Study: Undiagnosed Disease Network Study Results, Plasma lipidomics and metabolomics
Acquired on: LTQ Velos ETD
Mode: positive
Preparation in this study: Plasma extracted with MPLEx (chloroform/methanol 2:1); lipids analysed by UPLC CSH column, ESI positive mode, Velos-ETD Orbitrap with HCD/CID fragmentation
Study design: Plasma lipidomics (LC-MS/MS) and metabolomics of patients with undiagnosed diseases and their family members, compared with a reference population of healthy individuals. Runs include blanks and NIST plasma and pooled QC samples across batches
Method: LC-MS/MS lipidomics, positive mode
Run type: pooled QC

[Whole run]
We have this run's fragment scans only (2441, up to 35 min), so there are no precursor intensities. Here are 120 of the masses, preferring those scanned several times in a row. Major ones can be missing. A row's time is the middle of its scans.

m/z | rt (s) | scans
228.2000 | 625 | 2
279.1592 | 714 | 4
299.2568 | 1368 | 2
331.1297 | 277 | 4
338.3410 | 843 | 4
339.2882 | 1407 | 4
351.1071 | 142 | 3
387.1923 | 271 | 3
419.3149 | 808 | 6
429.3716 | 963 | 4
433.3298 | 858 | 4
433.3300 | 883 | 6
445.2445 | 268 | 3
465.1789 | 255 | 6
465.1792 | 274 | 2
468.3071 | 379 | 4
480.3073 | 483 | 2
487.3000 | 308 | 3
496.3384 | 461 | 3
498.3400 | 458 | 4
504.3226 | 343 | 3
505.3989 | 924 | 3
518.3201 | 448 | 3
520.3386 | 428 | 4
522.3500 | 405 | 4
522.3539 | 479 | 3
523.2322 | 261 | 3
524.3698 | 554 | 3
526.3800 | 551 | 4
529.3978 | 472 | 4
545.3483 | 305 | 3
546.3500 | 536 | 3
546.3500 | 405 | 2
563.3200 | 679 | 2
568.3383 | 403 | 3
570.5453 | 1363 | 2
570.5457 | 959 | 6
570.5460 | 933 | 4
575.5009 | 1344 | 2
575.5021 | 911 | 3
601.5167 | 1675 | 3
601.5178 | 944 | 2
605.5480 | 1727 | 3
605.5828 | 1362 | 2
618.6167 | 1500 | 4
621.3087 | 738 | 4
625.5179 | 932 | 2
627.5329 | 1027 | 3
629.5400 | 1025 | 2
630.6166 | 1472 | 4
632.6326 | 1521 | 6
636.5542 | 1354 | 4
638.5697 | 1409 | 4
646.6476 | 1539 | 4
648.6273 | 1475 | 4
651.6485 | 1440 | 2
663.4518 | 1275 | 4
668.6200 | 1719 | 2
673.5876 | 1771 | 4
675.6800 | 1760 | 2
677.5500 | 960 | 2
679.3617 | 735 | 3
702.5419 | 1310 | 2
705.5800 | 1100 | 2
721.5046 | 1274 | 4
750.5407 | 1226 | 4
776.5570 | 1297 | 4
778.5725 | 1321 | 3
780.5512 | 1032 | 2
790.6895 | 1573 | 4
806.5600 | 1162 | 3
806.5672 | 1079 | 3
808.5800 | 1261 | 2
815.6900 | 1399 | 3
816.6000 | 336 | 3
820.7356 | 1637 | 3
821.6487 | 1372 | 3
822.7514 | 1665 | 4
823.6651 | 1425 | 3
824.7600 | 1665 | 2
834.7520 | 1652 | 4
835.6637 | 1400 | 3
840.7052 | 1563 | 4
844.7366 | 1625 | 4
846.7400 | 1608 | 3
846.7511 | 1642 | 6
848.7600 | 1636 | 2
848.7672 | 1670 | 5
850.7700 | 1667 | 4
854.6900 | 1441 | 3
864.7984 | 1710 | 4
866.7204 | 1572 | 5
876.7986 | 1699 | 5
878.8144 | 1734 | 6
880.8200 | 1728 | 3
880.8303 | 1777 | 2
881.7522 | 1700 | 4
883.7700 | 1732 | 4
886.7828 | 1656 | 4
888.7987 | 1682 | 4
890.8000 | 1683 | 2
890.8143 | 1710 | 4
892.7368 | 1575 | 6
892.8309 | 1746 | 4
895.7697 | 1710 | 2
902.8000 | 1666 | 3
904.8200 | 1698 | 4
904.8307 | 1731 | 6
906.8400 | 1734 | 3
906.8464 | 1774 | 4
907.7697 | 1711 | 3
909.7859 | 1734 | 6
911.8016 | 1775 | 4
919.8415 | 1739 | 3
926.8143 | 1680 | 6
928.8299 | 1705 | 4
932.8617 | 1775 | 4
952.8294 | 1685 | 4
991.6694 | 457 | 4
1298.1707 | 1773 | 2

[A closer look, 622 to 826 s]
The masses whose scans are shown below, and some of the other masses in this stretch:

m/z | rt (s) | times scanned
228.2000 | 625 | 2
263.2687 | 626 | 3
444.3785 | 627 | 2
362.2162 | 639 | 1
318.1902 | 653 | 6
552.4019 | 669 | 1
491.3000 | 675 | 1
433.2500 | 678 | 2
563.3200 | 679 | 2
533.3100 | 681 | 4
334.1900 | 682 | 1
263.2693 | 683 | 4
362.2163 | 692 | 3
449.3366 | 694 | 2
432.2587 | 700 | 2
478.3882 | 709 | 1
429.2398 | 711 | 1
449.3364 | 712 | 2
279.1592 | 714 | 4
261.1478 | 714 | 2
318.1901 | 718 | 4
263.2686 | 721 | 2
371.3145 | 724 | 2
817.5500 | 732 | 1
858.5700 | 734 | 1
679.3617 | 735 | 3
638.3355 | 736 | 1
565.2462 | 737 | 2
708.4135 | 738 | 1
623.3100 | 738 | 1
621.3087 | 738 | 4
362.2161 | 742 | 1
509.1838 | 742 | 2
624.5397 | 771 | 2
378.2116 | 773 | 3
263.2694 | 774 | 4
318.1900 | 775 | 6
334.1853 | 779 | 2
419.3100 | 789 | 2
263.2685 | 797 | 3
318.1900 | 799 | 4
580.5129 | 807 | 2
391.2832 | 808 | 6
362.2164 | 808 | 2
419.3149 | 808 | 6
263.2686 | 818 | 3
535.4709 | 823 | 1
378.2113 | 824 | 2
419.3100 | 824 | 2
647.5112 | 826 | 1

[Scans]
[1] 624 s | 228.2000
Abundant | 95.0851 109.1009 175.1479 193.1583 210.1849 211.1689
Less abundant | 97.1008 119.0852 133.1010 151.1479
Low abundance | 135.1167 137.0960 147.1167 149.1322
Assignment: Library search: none. Formula: undetermined.

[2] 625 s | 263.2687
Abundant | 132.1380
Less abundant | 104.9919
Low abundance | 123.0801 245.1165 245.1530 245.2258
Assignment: Ion formula probably C14H35N2O2+. (p = 0.74)

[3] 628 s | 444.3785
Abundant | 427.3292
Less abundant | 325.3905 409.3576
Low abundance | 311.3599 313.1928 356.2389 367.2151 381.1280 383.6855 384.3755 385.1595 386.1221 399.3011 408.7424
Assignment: Reads as siloxane background ion. This scan alone may not settle the call. (p = 0.93)

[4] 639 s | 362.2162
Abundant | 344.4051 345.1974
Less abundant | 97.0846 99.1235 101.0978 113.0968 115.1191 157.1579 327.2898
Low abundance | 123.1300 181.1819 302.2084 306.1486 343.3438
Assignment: The ion is C17H32NO7+. This scan alone may not settle the call.

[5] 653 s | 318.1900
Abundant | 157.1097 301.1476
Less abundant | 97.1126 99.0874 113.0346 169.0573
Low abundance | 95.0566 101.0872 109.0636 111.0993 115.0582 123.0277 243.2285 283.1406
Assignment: The ion is C15H28NO6+. This scan alone may not settle the call. Some main peaks are unassigned, so the spectrum may be mixed.

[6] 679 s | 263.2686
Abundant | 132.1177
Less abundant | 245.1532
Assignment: Ion formula probably C14H35N2O2+. This scan alone may not settle the call. Some main peaks are unassigned, so the spectrum may be mixed.

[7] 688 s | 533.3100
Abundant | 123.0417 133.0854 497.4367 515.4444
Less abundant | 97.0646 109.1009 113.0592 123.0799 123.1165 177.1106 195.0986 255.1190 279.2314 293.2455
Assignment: Ion formula probably C30H45O8+. This scan alone may not settle the call.

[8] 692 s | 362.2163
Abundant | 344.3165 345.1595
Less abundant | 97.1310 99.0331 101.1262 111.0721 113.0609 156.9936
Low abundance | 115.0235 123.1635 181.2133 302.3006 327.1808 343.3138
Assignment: The ion is C17H32NO7+. This scan alone may not settle the call.

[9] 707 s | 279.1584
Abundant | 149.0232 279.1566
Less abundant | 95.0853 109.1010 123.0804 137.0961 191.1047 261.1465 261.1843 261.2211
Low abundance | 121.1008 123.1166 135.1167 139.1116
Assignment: Ion C16H23O4+, likely [M+H]+ of C16H22O4; structure open. (p = 0.89)

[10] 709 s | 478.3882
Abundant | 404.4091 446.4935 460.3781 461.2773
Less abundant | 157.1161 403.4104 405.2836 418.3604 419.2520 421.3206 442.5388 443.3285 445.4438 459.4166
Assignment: Ion formula probably C29H52NO4+. Some main peaks are unassigned, so the spectrum may be mixed.

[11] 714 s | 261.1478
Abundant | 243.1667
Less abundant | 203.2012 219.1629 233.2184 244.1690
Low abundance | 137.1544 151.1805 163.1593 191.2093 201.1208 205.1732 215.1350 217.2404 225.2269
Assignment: Elutes with scan 9, and together they fit one molecule, C16H22O4, as [M+H]+ there and [M+H-H2O]+ here. The ion is then C16H21O3+.

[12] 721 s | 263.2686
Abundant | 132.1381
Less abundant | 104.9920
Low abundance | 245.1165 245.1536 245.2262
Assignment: Ion formula probably C14H35N2O2+. (p = 0.74)

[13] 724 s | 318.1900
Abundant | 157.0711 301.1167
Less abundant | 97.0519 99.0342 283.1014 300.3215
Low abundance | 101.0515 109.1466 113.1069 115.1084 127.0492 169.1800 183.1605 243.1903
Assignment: The ion is C15H28NO6+. This scan alone may not settle the call. Some main peaks are unassigned, so the spectrum may be mixed.

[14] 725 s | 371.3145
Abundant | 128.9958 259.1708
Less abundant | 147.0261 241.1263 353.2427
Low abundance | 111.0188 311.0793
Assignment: The ion is C22H43O4+. This scan alone may not settle the call. Some main peaks are unassigned, so the spectrum may be mixed.

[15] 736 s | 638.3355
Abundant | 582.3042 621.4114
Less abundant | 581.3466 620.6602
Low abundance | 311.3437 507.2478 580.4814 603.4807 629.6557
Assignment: Ion formula probably C33H54NO7P2+. This ion alone may not settle the call. Some main peaks are unassigned, so the spectrum may be mixed.

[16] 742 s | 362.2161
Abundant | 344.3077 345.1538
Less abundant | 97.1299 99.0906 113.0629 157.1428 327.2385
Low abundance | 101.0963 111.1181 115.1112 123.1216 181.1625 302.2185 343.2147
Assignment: The ion is C17H32NO7+. This scan alone may not settle the call.

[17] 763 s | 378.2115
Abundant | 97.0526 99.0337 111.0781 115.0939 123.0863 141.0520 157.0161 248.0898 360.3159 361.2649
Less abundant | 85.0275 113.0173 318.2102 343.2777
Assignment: Ion formula probably C17H32NO8+. This scan alone may not settle the call.

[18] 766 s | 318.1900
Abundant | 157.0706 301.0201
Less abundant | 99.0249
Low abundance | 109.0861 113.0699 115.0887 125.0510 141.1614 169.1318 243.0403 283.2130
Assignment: The ion is C15H28NO6+. This scan alone may not settle the call. Some main peaks are unassigned, so the spectrum may be mixed.

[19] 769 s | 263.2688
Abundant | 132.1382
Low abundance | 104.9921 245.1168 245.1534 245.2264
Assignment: Ion formula probably C14H35N2O2+. (p = 0.74)

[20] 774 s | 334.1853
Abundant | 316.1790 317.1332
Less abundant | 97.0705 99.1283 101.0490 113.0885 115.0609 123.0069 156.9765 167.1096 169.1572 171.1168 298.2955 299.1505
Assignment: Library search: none. Formula: undetermined. Small ions: 171.1168 C13H15+.

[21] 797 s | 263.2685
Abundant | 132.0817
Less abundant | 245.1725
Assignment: Ion formula probably C14H35N2O2+. This scan alone may not settle the call.

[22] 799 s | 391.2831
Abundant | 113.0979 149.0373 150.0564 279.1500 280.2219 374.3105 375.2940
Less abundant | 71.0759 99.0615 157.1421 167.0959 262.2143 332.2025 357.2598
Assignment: The ion is C24H39O4+. This scan alone may not settle the call. Some main peaks are unassigned, so the spectrum may be mixed.

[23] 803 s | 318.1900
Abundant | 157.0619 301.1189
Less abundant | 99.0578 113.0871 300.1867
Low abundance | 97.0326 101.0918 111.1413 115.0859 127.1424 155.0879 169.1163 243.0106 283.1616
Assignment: The ion is C15H28NO6+. This scan alone may not settle the call. Some main peaks are unassigned, so the spectrum may be mixed.

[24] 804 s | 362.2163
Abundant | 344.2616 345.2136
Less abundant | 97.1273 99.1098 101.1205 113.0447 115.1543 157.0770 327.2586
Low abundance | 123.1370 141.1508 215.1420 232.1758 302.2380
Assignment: The ion is C17H32NO7+. This scan alone may not settle the call.

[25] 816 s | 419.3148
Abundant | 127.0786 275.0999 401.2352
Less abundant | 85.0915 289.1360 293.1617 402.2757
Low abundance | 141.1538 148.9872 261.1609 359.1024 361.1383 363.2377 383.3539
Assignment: The ion is C26H43O4+. This scan alone may not settle the call. Some main peaks are unassigned, so the spectrum may be mixed.

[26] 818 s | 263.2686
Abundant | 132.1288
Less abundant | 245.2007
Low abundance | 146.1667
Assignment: Ion formula probably C14H35N2O2+. This scan alone may not settle the call. Some main peaks are unassigned, so the spectrum may be mixed.

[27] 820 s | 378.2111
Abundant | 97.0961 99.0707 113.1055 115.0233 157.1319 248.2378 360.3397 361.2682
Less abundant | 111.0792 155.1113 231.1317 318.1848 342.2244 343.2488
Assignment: Ion formula probably C17H32NO8+. This scan alone may not settle the call.

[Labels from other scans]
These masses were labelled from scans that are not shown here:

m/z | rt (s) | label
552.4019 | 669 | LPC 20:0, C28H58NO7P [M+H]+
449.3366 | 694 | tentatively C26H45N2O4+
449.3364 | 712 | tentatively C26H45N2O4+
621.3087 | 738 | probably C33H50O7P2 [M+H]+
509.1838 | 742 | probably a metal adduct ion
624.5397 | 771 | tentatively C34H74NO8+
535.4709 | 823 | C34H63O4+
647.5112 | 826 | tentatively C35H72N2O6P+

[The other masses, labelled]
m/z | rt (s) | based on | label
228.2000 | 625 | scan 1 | unknown
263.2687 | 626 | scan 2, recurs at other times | tentatively C14H35N2O2+ (perhaps background, or a peak's tail)
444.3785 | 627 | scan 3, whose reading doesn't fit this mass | unknown
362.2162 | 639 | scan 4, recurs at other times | probably C17H32NO7+ (perhaps background, or a peak's tail)
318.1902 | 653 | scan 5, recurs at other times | probably C15H28NO6+ (the spectrum may be mixed) (perhaps background, or a peak's tail)
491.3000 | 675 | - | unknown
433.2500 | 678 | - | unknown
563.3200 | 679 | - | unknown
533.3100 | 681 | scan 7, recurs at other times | tentatively C30H45O8+ (perhaps background, or a peak's tail)
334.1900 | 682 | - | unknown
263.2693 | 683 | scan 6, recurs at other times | tentatively C14H35N2O2+ (the spectrum may be mixed) (perhaps background, or a peak's tail)
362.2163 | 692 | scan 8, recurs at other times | probably C17H32NO7+ (perhaps background, or a peak's tail)
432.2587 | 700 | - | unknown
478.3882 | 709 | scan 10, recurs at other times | tentatively C29H52NO4+ (the spectrum may be mixed) (perhaps background, or a peak's tail)
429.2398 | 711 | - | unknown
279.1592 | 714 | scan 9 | probably C16H22O4 [M+H]+
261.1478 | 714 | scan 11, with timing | probably [M+H-H2O]+ of the molecule that gives 279.1592 (C16H22O4)
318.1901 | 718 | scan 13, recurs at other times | probably C15H28NO6+ (the spectrum may be mixed) (perhaps background, or a peak's tail)
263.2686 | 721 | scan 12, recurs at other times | tentatively C14H35N2O2+ (perhaps background, or a peak's tail)
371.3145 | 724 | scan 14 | probably C22H43O4+ (the spectrum may be mixed)
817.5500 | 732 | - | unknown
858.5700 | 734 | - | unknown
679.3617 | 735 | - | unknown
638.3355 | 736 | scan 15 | tentatively C33H54NO7P2+ (the spectrum may be mixed)
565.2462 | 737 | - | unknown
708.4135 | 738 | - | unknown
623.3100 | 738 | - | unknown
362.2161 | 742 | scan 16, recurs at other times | probably C17H32NO7+ (perhaps background, or a peak's tail)
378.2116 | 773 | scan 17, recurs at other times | tentatively C17H32NO8+ (perhaps background, or a peak's tail)
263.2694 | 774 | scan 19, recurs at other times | tentatively C14H35N2O2+ (perhaps background, or a peak's tail)
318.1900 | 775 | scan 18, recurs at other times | probably C15H28NO6+ (the spectrum may be mixed) (perhaps background, or a peak's tail)
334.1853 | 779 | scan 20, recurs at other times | unknown (perhaps background, or a peak's tail)
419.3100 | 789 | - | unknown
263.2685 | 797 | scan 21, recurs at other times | tentatively C14H35N2O2+ (perhaps background, or a peak's tail)
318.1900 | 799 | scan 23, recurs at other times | probably C15H28NO6+ (the spectrum may be mixed) (perhaps background, or a peak's tail)
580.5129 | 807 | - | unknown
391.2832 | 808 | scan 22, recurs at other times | probably C24H39O4+ (the spectrum may be mixed) (perhaps background, or a peak's tail)
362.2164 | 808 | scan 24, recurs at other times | probably C17H32NO7+ (perhaps background, or a peak's tail)
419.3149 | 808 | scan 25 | probably C26H43O4+ (the spectrum may be mixed)
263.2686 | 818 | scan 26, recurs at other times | tentatively C14H35N2O2+ (the spectrum may be mixed) (perhaps background, or a peak's tail)
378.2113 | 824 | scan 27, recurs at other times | tentatively C17H32NO8+ (perhaps background, or a peak's tail)
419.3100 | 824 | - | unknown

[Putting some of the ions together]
- At 714 s, 2 masses probably come from one molecule, C16H22O4: 279.1592 [M+H]+ and 261.1478 [M+H-H2O]+.